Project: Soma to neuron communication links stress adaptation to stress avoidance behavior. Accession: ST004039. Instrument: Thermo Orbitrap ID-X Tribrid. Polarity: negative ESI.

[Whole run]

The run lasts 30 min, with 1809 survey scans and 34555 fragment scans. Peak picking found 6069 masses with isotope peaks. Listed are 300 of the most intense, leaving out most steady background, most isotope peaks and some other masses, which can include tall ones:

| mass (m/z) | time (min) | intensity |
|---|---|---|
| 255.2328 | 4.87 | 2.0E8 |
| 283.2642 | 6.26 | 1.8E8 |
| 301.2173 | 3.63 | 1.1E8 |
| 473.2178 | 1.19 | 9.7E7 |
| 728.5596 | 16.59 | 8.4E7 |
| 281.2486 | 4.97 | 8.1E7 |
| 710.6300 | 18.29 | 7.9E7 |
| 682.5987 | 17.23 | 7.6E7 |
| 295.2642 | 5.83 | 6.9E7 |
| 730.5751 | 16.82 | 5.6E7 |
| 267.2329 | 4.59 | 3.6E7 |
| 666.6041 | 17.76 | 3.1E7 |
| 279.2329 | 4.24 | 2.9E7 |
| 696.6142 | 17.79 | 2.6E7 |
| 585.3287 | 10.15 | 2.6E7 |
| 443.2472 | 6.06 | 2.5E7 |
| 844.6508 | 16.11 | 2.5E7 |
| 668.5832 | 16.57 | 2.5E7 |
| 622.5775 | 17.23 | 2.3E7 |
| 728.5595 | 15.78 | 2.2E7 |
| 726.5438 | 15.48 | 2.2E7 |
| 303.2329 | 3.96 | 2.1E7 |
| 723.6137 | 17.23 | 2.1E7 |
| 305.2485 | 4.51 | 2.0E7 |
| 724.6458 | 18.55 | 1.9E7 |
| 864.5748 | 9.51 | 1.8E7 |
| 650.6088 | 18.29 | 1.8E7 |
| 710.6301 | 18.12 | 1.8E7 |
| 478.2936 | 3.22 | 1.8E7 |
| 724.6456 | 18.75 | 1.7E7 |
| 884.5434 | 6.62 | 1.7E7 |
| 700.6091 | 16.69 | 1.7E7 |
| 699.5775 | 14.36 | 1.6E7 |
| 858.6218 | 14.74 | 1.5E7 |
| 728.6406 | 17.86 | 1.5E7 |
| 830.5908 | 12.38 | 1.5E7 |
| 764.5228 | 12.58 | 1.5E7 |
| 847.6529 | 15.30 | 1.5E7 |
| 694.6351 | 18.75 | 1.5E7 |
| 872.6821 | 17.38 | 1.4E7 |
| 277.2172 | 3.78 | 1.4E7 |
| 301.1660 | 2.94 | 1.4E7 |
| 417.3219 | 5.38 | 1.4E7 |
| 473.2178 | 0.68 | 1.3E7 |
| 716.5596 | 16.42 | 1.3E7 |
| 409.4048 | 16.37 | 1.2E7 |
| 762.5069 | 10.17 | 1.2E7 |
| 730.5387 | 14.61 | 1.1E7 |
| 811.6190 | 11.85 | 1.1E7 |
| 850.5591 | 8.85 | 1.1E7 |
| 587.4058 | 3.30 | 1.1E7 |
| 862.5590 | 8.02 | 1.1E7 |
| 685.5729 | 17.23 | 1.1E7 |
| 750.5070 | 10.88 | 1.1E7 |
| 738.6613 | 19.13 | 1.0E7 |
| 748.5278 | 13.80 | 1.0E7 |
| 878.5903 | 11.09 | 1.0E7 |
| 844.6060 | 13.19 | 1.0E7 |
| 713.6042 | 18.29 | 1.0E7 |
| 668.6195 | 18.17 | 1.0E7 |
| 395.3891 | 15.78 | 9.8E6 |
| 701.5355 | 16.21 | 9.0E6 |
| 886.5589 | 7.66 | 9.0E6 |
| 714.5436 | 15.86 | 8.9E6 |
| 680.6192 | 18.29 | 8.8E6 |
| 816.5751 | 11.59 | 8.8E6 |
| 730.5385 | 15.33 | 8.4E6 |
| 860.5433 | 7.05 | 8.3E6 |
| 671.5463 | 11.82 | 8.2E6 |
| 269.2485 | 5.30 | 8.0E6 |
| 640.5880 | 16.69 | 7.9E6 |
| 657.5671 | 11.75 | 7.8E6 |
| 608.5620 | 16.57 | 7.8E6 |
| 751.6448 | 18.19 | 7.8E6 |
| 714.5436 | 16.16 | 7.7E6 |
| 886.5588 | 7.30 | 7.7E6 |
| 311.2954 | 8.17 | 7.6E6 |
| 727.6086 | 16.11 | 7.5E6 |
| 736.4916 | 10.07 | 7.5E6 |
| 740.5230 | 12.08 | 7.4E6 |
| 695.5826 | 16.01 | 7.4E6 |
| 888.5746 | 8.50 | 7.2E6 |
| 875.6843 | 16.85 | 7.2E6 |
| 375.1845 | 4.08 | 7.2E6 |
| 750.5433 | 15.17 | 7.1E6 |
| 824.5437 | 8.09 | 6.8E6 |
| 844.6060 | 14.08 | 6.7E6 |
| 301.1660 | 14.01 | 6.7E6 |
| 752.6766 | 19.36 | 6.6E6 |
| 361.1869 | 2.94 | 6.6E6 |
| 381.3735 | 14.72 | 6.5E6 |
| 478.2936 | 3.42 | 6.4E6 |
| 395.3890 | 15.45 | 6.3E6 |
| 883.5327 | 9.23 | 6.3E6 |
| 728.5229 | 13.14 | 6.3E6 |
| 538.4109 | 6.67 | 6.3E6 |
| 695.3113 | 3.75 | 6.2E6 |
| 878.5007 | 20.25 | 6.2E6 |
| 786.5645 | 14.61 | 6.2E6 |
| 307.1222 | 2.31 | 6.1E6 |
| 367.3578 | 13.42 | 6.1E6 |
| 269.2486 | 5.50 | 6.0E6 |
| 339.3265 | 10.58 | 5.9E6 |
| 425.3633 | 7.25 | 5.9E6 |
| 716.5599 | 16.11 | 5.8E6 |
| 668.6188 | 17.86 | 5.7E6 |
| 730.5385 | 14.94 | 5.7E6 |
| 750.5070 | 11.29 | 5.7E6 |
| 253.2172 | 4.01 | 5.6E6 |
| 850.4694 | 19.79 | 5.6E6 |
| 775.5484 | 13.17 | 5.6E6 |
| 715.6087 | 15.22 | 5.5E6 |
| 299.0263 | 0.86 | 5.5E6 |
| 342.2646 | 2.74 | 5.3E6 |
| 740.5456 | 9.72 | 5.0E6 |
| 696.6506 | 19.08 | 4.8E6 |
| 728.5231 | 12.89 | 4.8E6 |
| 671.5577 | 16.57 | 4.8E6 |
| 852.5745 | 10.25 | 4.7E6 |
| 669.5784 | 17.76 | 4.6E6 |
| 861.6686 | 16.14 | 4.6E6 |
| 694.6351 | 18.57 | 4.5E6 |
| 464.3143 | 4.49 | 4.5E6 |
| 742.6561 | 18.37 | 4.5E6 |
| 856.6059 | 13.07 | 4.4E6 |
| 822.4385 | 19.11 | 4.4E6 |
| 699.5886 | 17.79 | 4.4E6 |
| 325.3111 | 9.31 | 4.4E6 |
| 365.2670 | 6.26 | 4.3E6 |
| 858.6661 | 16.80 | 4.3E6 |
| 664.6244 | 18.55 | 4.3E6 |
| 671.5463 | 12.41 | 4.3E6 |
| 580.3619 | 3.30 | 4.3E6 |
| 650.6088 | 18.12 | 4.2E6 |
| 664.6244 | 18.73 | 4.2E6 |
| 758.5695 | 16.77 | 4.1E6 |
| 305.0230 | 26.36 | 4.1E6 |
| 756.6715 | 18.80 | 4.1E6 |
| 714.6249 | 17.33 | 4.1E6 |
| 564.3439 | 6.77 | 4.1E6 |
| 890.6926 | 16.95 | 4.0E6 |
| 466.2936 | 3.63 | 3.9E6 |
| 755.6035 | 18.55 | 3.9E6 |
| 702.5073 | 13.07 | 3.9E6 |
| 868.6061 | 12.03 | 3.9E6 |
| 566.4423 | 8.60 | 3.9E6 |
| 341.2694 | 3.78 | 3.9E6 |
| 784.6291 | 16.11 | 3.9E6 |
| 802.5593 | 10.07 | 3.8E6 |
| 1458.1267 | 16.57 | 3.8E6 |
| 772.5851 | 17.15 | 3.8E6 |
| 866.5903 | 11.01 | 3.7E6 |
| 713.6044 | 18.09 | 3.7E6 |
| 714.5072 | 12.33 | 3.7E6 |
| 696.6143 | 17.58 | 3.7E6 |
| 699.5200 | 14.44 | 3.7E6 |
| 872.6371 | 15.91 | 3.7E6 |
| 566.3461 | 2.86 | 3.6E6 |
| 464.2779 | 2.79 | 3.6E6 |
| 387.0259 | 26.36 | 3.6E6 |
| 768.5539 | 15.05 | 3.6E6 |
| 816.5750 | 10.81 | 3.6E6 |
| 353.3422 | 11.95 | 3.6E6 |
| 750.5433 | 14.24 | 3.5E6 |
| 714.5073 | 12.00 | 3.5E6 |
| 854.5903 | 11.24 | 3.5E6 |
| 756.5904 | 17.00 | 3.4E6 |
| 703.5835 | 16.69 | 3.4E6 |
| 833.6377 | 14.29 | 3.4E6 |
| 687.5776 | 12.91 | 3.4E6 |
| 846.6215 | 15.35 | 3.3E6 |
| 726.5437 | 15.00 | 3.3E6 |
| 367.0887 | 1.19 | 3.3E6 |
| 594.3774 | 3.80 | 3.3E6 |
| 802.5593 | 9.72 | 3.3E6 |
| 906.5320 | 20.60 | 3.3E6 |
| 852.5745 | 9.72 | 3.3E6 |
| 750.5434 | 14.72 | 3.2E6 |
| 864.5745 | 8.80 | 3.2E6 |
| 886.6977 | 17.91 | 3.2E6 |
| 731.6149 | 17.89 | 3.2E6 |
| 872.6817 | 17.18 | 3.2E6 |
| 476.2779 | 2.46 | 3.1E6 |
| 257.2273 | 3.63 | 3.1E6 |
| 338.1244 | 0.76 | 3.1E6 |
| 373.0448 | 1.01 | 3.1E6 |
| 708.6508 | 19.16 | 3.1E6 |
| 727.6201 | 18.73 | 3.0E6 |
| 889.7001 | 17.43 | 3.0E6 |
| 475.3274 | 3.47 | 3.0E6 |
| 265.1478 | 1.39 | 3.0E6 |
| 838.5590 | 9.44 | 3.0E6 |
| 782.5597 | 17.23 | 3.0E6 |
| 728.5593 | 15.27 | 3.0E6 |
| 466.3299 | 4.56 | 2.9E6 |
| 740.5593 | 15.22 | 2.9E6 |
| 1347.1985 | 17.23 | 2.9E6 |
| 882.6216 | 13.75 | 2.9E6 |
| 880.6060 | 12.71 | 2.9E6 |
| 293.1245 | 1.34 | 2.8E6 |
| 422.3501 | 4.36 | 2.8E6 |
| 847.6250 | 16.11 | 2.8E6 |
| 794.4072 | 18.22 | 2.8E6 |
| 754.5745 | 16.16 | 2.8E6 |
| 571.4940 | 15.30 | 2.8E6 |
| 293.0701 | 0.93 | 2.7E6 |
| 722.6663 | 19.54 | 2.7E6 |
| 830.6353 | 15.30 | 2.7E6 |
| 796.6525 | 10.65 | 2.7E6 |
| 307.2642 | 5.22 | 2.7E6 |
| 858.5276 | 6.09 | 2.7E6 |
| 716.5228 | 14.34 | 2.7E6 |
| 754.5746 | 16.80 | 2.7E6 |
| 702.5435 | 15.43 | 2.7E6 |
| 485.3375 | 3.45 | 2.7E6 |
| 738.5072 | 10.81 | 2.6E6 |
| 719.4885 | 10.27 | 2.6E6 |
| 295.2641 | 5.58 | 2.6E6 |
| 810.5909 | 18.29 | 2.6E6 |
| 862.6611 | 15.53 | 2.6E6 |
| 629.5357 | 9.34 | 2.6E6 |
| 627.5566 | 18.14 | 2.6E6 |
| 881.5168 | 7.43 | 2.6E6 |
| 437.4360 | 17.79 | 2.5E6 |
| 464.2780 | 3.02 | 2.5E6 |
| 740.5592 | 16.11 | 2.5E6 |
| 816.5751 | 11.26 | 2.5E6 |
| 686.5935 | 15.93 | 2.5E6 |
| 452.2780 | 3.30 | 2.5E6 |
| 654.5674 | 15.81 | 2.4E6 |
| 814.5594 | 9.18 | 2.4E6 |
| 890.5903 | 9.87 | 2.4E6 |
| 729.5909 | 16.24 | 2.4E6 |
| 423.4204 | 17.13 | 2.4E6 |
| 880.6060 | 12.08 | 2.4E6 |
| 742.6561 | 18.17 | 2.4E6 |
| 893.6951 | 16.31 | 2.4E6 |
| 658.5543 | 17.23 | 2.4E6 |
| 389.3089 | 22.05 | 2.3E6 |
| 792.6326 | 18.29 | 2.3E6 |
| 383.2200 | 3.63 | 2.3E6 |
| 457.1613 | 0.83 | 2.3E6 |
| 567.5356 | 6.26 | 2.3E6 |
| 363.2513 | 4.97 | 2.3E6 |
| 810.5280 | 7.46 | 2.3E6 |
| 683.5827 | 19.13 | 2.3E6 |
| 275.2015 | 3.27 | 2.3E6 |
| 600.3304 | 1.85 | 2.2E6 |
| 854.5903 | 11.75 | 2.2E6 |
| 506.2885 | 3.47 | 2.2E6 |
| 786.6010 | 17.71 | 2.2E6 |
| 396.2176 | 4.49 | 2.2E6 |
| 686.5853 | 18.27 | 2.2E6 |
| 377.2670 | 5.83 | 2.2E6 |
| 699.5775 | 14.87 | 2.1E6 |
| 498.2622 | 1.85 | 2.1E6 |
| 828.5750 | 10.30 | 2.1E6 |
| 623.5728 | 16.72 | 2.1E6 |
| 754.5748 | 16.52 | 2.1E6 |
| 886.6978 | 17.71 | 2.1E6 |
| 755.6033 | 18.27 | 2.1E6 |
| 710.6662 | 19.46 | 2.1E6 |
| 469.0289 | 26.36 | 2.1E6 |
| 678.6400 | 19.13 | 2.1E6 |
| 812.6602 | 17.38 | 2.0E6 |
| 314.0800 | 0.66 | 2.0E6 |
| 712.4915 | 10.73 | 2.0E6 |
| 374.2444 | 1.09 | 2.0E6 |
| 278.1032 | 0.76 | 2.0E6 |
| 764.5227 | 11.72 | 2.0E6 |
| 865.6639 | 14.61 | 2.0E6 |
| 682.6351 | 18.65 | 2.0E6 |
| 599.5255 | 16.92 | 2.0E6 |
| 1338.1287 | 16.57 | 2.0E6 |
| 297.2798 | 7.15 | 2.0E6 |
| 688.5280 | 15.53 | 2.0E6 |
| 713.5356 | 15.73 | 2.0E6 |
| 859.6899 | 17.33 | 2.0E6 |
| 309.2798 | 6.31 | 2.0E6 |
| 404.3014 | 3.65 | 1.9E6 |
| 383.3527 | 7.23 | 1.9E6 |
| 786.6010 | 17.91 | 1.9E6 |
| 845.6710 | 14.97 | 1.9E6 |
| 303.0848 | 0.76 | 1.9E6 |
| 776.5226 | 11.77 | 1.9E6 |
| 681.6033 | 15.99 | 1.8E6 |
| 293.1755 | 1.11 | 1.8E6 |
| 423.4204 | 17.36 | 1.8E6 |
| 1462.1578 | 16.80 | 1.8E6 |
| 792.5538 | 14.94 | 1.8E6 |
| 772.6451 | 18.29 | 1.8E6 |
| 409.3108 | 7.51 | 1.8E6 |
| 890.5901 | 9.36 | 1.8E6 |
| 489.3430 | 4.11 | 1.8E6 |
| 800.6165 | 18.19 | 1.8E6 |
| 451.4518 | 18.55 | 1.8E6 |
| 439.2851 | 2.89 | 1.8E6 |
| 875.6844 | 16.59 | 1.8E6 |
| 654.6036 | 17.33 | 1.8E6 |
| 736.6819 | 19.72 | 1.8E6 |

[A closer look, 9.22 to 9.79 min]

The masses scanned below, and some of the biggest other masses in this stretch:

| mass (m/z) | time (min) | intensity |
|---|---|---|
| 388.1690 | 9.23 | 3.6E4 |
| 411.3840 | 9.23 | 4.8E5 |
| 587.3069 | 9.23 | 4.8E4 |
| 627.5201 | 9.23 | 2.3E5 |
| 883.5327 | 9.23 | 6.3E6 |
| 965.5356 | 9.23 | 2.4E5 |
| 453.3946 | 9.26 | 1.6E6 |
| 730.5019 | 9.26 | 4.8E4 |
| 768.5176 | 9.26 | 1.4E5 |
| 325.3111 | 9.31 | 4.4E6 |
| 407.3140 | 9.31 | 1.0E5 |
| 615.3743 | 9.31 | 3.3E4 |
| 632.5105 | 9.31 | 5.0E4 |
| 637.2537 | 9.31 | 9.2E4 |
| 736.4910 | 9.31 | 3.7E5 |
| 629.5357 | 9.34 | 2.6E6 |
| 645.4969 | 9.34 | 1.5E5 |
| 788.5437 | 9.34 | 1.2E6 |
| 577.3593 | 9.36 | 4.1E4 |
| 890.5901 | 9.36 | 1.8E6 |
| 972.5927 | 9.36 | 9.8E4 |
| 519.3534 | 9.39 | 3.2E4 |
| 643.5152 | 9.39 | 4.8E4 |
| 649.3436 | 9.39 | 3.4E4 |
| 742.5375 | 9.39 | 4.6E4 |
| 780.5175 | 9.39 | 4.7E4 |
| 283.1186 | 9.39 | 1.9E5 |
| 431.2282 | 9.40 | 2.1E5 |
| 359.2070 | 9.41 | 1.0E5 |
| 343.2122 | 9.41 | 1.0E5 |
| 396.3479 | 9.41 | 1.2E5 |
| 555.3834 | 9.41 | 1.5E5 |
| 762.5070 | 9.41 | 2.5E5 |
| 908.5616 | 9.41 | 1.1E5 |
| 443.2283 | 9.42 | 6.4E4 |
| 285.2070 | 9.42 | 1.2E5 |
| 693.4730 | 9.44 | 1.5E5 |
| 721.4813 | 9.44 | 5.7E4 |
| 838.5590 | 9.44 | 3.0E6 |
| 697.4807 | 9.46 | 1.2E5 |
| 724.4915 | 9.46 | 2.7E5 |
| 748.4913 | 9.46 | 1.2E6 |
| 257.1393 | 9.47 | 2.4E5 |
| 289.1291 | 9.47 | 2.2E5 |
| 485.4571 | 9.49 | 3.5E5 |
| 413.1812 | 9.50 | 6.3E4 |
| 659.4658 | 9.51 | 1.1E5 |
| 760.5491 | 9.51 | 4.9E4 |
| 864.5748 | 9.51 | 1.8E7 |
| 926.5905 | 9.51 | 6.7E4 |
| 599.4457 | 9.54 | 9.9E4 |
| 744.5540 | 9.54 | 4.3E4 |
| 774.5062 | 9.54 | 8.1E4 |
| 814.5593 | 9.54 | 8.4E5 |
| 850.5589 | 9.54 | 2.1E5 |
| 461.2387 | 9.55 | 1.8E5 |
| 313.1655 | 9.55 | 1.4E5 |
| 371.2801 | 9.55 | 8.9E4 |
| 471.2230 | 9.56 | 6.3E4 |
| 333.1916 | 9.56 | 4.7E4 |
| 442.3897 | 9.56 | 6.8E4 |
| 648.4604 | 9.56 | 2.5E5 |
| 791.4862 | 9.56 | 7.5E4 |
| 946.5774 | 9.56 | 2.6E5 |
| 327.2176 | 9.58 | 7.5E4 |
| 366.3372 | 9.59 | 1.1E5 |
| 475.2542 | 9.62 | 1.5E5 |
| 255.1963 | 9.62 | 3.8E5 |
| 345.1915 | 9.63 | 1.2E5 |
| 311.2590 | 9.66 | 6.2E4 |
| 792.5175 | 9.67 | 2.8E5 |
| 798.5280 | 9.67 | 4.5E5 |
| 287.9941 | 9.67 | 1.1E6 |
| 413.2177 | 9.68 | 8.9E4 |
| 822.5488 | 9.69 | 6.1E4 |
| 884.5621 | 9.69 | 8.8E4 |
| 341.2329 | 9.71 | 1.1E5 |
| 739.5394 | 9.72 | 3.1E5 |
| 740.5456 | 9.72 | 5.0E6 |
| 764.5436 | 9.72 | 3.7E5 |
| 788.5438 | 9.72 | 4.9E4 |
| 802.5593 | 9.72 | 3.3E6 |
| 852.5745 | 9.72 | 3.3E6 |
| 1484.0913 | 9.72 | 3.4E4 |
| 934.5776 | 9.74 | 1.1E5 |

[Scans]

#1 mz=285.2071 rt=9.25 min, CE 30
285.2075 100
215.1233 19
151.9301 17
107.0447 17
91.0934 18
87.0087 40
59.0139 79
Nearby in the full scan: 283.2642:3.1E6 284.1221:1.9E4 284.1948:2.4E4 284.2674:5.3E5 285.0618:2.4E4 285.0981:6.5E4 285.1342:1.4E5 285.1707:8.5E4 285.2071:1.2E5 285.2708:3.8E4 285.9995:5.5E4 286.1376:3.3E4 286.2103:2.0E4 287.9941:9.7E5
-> Tentative composition C16H29O4-. The spectrum may be mixed.
Peaks:
285.2075 = C16H29O4- precursor
87.0087 = C3H3O3-
59.0139 = C2H3O2-

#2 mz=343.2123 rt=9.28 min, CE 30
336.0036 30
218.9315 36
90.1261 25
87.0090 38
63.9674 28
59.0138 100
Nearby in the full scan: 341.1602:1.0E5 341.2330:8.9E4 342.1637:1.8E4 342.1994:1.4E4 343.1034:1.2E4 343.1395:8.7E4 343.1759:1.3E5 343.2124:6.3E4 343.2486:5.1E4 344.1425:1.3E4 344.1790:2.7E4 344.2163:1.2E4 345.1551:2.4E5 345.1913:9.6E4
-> Tentative composition C18H31O6-. The spectrum may be mixed.
Peaks:
87.0090 = C3H3O3-
59.0138 = C2H3O2-

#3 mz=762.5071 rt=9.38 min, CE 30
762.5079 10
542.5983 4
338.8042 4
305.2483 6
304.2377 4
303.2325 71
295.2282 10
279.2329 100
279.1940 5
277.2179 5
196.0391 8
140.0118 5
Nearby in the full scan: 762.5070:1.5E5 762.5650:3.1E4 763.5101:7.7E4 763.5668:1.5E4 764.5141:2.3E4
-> Fragments are those of a phosphatidylethanolamine. Mass fits PE 18:2_20:4, C43H74NO8P, as [M-H]-.
Peaks:
762.5079 = C43H73NO8P- precursor
305.2483 = C20H33O2-
303.2325 = C20H31O2-
295.2282 = C18H31O3-
279.2329 = C18H31O2-
277.2179 = C18H29O2-
140.0118 = C2H7NO4P-

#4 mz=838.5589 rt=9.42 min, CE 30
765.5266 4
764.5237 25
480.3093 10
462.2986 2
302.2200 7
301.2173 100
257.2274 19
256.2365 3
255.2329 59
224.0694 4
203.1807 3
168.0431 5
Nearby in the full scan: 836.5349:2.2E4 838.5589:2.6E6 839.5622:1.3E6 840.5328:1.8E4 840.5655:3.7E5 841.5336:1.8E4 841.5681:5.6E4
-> The fragments point to phosphatidylcholine: PC 16:0_20:5, C44H78NO8P, [M+CH3COO]-.
Peaks:
764.5237 = C43H75NO8P-
480.3093 = C23H47NO7P-
301.2173 = C20H29O2-
257.2274 = C19H29-
255.2329 = C16H31O2-
224.0694 = C7H15NO5P-
168.0431 = C4H11NO4P-

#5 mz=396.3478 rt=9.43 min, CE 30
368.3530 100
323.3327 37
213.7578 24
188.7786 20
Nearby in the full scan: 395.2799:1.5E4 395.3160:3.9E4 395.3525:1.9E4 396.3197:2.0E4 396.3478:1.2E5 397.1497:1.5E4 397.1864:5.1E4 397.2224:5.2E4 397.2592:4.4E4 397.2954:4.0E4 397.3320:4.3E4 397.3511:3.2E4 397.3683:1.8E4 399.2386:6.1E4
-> Composition C24H46NO3-; not identified further.
Peaks:
368.3530 = C23H46NO2-
323.3327 = C22H43O-

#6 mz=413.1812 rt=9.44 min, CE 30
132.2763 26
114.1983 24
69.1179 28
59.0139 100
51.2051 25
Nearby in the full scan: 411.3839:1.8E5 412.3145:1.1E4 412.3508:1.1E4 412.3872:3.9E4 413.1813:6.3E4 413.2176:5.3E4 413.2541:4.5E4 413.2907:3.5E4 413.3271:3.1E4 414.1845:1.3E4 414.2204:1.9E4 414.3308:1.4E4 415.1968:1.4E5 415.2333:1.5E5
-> Tentative composition C20H29O9-. This scan alone may not settle the call. The spectrum may be mixed.

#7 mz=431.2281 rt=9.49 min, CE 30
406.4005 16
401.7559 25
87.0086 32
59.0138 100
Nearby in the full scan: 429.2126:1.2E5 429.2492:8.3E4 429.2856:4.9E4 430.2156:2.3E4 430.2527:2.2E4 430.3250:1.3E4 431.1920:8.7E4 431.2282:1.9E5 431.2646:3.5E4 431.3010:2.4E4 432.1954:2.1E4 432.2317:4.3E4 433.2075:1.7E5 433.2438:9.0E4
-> Tentative composition C21H35O9-.
Peaks:
87.0086 = C3H3O3-
59.0138 = C2H3O2-

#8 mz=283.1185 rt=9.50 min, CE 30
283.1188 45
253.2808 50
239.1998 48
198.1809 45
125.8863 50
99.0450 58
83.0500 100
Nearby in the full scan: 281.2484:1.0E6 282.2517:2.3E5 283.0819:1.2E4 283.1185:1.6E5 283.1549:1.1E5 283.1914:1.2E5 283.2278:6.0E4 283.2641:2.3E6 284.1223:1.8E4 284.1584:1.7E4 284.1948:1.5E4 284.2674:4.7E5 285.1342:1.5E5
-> Tentative composition C14H19O6-. This scan alone may not settle the call. The spectrum may be mixed.

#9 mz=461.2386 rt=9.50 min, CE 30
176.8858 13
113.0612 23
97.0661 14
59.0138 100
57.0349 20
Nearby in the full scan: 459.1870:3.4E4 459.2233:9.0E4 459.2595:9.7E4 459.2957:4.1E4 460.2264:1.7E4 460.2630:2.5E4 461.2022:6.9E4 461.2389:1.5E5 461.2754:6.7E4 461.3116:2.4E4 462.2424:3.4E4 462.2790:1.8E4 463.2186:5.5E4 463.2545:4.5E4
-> Tentative composition C22H37O10-. The spectrum may be mixed.
Peaks:
113.0612 = C6H9O2-
97.0661 = C6H9O-
59.0138 = C2H3O2-
57.0349 = C3H5O-

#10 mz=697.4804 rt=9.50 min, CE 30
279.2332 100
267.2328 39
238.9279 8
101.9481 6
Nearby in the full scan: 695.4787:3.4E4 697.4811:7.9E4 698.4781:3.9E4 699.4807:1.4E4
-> Likely formula C39H71O8P ([M-H]-, ion C39H70O8P-). Likely class: Glycerophospholipids.
Chance of each structure for C39H71O8P [M-H]-:
0.34 CCCCCC=CCC=CCCCCCCCC(=O)OC(COC(=O)CCCCCCCC=CCCCCCCC)COP(=O)(O)OC
0.66 other
Peaks:
279.2332 = C18H31O2-
267.2328 = C17H31O2-

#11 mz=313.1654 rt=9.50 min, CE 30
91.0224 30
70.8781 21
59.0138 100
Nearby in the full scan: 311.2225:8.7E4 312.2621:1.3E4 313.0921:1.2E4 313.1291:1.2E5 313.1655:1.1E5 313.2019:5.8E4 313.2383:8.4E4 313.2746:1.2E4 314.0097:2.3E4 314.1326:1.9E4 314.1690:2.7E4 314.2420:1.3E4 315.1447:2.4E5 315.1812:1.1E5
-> Tentative composition C16H25O6-. The spectrum may be mixed.
Peaks:
59.0138 = C2H3O2-

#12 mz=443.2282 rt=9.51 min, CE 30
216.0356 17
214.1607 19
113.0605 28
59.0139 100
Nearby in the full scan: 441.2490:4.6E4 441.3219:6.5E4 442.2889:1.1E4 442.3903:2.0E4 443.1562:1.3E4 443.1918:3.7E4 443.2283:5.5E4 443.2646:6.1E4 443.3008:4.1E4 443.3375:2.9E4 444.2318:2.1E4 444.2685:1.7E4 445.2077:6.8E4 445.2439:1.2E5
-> Tentative composition C22H35O9-. This ion alone may not settle the call. The spectrum may be mixed.
Peaks:
113.0605 = C6H9O2-
59.0139 = C2H3O2-

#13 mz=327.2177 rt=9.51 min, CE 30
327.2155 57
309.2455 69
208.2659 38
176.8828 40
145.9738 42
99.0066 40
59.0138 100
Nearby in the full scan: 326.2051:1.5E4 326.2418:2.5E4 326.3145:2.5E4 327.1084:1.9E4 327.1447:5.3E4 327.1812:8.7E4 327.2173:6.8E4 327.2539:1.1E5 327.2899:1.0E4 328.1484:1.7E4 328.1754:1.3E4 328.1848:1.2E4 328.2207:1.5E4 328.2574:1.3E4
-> Composition C18H31O5-; not identified further. This scan alone may not settle the call. The spectrum may be mixed.

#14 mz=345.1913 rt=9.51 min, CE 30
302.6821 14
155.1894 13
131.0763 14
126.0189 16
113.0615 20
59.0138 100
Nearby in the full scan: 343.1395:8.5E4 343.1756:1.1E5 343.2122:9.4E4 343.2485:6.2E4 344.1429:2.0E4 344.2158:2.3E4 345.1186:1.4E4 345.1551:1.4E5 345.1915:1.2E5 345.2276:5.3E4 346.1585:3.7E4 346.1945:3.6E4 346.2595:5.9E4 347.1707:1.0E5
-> Tentative composition C17H29O7-. The spectrum may be mixed.
Peaks:
113.0615 = C6H9O2-
59.0138 = C2H3O2-

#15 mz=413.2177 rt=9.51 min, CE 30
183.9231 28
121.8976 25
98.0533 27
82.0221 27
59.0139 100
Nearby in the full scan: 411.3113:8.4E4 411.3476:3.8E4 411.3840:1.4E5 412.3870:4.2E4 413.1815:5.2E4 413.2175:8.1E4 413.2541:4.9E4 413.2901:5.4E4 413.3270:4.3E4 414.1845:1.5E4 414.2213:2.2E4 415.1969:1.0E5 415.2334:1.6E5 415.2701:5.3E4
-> Tentative composition C21H33O8-. This scan alone may not settle the call. Much of the strong signal is not assigned to this ion. The spectrum may be mixed.

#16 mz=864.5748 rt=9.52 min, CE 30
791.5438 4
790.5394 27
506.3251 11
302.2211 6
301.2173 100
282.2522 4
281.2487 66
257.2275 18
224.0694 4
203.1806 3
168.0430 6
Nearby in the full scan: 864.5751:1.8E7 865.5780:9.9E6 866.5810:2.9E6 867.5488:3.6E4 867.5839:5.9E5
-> Level 3: PC 18:1_20:5 | C46H80NO8P | [M+CH3COO]-.
Peaks:
790.5394 = C45H77NO8P-
506.3251 = C25H49NO7P-
301.2173 = C20H29O2-
281.2487 = C18H33O2-
257.2275 = C19H29-
224.0694 = C7H15NO5P-
168.0430 = C4H11NO4P-

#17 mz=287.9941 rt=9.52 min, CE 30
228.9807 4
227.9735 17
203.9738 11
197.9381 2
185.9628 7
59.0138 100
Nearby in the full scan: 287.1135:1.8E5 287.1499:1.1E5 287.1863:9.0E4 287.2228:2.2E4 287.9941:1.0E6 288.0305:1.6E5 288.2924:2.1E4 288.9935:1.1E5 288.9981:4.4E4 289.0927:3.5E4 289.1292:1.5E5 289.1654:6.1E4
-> Losses from the precursor: C2H4O2 to 227.9735. Ranked ion formulas (unconfirmed): C8H8N3O5P2-, score 0.67; C6H11NO8PS-, score 0.09. Top candidate: [M-H]- of C8H9N3O5P2. Assuming C8H8N3O5P2-: peaks explained: 227.9735 C6H4N3O3P2-, 203.9738 C4H4N3O3P2-, 59.0138 C2H3O2-.

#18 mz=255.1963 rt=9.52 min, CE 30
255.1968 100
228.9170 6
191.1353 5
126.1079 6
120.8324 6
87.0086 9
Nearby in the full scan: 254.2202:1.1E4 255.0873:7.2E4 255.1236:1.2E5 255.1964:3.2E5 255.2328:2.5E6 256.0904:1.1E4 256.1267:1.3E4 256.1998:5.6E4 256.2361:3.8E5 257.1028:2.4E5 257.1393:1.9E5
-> Tentative composition C15H27O3-. The spectrum may be mixed.

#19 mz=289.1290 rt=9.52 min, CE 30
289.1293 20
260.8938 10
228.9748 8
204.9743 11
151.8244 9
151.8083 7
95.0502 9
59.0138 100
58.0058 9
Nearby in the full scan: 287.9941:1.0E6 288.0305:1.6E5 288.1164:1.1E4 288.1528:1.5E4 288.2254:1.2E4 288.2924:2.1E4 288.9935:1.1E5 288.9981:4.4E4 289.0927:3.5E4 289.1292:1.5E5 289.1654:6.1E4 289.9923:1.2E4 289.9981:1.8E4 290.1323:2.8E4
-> Composition C13H21O7-; not identified further. This scan alone may not settle the call. The spectrum may be mixed.
Peaks:
289.1293 = C13H21O7- precursor
95.0502 = C6H7O-
59.0138 = C2H3O2-

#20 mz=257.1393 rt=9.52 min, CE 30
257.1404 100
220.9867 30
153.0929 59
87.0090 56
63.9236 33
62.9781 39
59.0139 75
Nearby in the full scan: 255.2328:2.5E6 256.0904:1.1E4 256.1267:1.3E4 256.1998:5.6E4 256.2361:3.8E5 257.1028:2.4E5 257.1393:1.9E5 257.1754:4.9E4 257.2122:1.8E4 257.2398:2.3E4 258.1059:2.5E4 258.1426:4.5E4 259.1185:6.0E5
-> Tentative composition C13H21O5-. The spectrum may be mixed.
Peaks:
257.1404 = C13H21O5- precursor
153.0929 = C9H13O2-
87.0090 = C3H3O3-
59.0139 = C2H3O2-

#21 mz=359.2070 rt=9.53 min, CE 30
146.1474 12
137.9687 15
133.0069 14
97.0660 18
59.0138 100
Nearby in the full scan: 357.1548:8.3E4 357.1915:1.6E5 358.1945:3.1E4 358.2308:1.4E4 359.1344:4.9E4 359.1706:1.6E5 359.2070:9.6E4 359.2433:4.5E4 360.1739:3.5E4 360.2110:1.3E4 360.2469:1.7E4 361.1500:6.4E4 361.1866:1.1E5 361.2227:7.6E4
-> Tentative composition C18H31O7-. The spectrum may be mixed.
Peaks:
97.0660 = C6H9O-
59.0138 = C2H3O2-

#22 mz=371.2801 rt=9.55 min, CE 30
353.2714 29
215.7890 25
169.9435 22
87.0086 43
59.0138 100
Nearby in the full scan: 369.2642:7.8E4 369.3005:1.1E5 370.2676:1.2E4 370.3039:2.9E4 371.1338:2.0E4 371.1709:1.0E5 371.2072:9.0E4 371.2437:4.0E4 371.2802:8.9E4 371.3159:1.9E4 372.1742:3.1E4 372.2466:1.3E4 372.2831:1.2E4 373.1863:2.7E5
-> Composition C21H39O5-; not identified further.
Peaks:
87.0086 = C3H3O3-
59.0138 = C2H3O2-

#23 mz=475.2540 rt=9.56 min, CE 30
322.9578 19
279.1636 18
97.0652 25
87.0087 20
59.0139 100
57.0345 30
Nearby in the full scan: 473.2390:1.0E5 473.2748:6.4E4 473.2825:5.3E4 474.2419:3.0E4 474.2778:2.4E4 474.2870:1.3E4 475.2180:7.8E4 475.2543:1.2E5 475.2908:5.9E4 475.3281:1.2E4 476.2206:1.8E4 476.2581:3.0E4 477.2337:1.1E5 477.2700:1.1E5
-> Composition C23H39O10-; not identified further.
Peaks:
97.0652 = C6H9O-
87.0087 = C3H3O3-
59.0139 = C2H3O2-
57.0345 = C3H5O-

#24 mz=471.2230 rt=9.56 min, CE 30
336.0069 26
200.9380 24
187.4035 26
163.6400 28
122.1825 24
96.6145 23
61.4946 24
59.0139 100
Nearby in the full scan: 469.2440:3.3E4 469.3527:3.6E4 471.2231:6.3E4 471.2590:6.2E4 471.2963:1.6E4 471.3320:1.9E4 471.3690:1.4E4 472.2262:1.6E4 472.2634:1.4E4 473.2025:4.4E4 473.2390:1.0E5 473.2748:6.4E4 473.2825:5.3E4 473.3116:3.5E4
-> Tentative composition C23H35O10-. Much of the strong signal is not assigned to this ion. The spectrum may be mixed.

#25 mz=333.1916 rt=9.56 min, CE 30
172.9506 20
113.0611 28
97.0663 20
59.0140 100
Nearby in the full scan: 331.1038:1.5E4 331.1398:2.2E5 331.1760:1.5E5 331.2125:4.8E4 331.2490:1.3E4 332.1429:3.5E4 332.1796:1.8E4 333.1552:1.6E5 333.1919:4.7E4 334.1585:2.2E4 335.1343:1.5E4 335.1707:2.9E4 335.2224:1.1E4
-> Composition C16H29O7-; not identified further.
Peaks:
113.0611 = C6H9O2-
97.0663 = C6H9O-
59.0140 = C2H3O2-

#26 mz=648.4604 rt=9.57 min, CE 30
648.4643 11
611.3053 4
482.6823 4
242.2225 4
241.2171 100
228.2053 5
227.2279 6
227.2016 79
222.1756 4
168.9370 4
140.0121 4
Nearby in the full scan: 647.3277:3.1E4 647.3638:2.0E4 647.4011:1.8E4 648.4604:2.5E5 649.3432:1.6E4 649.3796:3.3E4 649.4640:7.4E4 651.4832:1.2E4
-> The fragments point to phosphatidylethanolamine: PE 14:0_15:0, C34H68NO8P, [M-H]-.
Peaks:
648.4643 = C34H67NO8P- precursor
241.2171 = C15H29O2-
227.2016 = C14H27O2-

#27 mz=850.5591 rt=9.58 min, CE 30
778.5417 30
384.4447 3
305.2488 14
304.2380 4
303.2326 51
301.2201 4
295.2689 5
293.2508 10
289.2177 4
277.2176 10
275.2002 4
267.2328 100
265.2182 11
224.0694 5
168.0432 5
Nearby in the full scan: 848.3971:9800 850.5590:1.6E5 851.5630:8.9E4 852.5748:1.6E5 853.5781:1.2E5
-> Tentative composition C47H81NO10P-.
Peaks:
305.2488 = C20H33O2-
303.2326 = C20H31O2-
289.2177 = C19H29O2-
277.2176 = C18H29O2-
267.2328 = C17H31O2-
265.2182 = C17H29O2-
224.0694 = C7H15NO5P-
168.0432 = C4H11NO4P-

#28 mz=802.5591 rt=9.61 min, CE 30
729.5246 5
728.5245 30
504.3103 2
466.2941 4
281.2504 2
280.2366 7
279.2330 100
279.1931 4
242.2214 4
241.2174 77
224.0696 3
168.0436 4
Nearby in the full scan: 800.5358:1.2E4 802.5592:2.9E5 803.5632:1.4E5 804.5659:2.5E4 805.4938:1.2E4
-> phosphatidylcholine; PC 15:0_18:2; C41H78NO8P; [M+CH3COO]-.
Peaks:
728.5245 = C40H75NO8P-
279.2330 = C18H31O2-
241.2174 = C15H29O2-
168.0436 = C4H11NO4P-

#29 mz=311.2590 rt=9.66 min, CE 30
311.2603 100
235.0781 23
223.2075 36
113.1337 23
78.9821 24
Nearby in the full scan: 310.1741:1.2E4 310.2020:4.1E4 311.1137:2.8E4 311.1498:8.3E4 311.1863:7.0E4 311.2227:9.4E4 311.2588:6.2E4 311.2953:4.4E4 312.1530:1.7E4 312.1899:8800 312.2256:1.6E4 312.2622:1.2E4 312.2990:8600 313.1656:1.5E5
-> Composition C19H35O3-; not identified further.
Peaks:
311.2603 = C19H35O3- precursor
223.2075 = C15H27O-
113.1337 = C8H17-

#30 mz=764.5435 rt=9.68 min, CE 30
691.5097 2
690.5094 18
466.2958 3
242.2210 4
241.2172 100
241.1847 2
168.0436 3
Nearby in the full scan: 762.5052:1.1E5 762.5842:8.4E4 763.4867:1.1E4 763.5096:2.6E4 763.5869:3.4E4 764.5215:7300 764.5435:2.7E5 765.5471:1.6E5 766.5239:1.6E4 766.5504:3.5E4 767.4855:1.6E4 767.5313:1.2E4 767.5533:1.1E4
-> [M+CH3COO]- of PC 15:0_15:0, C38H76NO8P (rule-based lipid annotation).
Peaks:
690.5094 = C37H73NO8P-
241.2172 = C15H29O2-

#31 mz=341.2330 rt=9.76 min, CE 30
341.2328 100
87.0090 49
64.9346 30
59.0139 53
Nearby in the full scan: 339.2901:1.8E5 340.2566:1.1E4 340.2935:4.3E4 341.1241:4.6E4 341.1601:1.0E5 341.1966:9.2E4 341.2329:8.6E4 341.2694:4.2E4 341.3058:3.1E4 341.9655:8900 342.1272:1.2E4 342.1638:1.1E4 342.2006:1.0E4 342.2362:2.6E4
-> Composition C19H33O5-; not identified further.
Peaks:
341.2328 = C19H33O5- precursor
87.0090 = C3H3O3-
59.0139 = C2H3O2-

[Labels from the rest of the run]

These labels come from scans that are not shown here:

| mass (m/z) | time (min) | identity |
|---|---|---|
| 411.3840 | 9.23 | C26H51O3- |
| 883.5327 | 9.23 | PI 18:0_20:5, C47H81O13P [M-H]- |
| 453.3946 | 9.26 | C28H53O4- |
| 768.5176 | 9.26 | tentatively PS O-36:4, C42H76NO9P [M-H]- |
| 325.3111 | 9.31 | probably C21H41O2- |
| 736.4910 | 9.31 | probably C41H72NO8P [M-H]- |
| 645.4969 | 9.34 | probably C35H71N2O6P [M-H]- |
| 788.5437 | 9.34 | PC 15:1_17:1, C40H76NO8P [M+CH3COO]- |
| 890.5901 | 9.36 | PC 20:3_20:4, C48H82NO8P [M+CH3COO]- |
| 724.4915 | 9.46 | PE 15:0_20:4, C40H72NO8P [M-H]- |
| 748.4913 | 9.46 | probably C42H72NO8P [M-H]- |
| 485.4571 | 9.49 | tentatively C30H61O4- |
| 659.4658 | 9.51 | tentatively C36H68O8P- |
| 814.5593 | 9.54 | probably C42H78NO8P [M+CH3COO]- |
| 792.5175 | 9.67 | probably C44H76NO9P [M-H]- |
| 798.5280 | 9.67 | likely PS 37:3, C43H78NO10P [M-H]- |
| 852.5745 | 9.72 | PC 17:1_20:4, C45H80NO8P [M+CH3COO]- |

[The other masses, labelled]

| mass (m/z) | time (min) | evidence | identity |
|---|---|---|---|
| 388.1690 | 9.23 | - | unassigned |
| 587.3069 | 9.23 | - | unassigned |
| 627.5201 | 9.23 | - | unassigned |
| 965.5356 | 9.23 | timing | probably [M-H+CH3COONa]- of the molecule that gives 883.5327 (PI 18:0_20:5) |
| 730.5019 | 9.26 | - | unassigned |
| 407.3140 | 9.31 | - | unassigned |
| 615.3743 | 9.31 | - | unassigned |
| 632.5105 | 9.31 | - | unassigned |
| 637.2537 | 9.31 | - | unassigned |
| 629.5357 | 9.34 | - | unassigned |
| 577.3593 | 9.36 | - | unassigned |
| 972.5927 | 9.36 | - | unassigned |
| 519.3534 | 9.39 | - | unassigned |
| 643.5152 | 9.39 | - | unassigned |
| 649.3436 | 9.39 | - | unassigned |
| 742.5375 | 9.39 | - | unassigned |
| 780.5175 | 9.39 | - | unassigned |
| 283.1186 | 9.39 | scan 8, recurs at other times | tentatively C14H19O6- (the spectrum may be mixed) (perhaps background, or a peak's tail) |
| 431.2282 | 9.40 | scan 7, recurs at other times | tentatively C21H35O9- (perhaps background, or a peak's tail) |
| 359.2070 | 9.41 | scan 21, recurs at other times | tentatively C18H31O7- (the spectrum may be mixed) (perhaps background, or a peak's tail) |
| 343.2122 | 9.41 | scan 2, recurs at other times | tentatively C18H31O6- (the spectrum may be mixed) (perhaps background, or a peak's tail) |
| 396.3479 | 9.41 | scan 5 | C24H46NO3- |
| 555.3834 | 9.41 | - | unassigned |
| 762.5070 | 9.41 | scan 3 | PE 18:2_20:4, C43H74NO8P [M-H]- |
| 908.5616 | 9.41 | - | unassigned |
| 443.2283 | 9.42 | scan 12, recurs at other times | tentatively C22H35O9- (the spectrum may be mixed) (perhaps background, or a peak's tail) |
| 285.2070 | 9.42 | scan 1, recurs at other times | tentatively C16H29O4- (the spectrum may be mixed) (perhaps background, or a peak's tail) |
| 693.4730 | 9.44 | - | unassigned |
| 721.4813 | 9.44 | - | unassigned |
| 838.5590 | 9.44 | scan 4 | PC 16:0_20:5, C44H78NO8P [M+CH3COO]- |
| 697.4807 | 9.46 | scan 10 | probably C39H71O8P [M-H]- |
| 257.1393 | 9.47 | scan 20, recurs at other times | tentatively C13H21O5- (the spectrum may be mixed) (perhaps background, or a peak's tail) |
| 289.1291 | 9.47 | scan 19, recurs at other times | probably C13H21O7- (the spectrum may be mixed) (perhaps background, or a peak's tail) |
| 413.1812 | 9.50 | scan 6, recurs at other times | tentatively C20H29O9- (the spectrum may be mixed) (perhaps background, or a peak's tail) |
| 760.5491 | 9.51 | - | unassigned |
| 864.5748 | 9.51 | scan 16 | PC 18:1_20:5, C46H80NO8P [M+CH3COO]- |
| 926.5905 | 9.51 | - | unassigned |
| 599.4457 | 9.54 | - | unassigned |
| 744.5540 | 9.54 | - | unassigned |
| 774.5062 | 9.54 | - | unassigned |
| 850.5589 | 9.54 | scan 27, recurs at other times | tentatively C47H81NO10P- (perhaps background, or a peak's tail) |
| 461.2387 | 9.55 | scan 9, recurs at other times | tentatively C22H37O10- (the spectrum may be mixed) (perhaps background, or a peak's tail) |
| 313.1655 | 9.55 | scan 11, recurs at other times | tentatively C16H25O6- (the spectrum may be mixed) (perhaps background, or a peak's tail) |
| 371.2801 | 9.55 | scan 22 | C21H39O5- |
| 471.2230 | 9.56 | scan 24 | tentatively C23H35O10- (the spectrum may be mixed) |
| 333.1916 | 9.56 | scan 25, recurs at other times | C16H29O7- (perhaps background, or a peak's tail) |
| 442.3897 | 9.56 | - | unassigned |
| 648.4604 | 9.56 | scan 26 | PE 14:0_15:0, C34H68NO8P [M-H]- |
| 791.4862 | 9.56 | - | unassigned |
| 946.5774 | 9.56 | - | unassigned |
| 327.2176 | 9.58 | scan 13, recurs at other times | probably C18H31O5- (the spectrum may be mixed) (perhaps background, or a peak's tail) |
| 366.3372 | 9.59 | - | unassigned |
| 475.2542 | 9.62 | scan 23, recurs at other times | C23H39O10- (perhaps background, or a peak's tail) |
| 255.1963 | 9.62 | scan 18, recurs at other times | tentatively C15H27O3- (the spectrum may be mixed) (perhaps background, or a peak's tail) |
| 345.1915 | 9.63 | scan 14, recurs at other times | tentatively C17H29O7- (the spectrum may be mixed) (perhaps background, or a peak's tail) |
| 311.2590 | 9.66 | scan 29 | C19H35O3- |
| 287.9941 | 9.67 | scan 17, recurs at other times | unassigned (perhaps background, or a peak's tail) |
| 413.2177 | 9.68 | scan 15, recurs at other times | tentatively C21H33O8- (the spectrum may be mixed) (perhaps background, or a peak's tail) |
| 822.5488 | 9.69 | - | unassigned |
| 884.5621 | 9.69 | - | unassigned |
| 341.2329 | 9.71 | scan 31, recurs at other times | C19H33O5- (perhaps background, or a peak's tail) |
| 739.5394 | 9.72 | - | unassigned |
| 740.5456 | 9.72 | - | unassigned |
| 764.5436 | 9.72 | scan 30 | PC 15:0_15:0, C38H76NO8P [M+CH3COO]- |
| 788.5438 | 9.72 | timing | probably [M+HCOO]- of the molecule that gives 802.5593 (PC 15:0_18:2) |
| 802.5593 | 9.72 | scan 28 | PC 15:0_18:2, C41H78NO8P [M+CH3COO]- |
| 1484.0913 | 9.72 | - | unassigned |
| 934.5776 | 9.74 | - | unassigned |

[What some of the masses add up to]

- At 9.23 min, 2 masses probably come from one molecule, PI 18:0_20:5 (C47H81O13P): 883.5327 [M-H]- and 965.5356 [M-H+CH3COONa]-.
- At 9.72 min, 2 masses probably come from one molecule, PC 15:0_18:2 (C41H78NO8P): 802.5593 [M+CH3COO]- and 788.5438 [M+HCOO]-.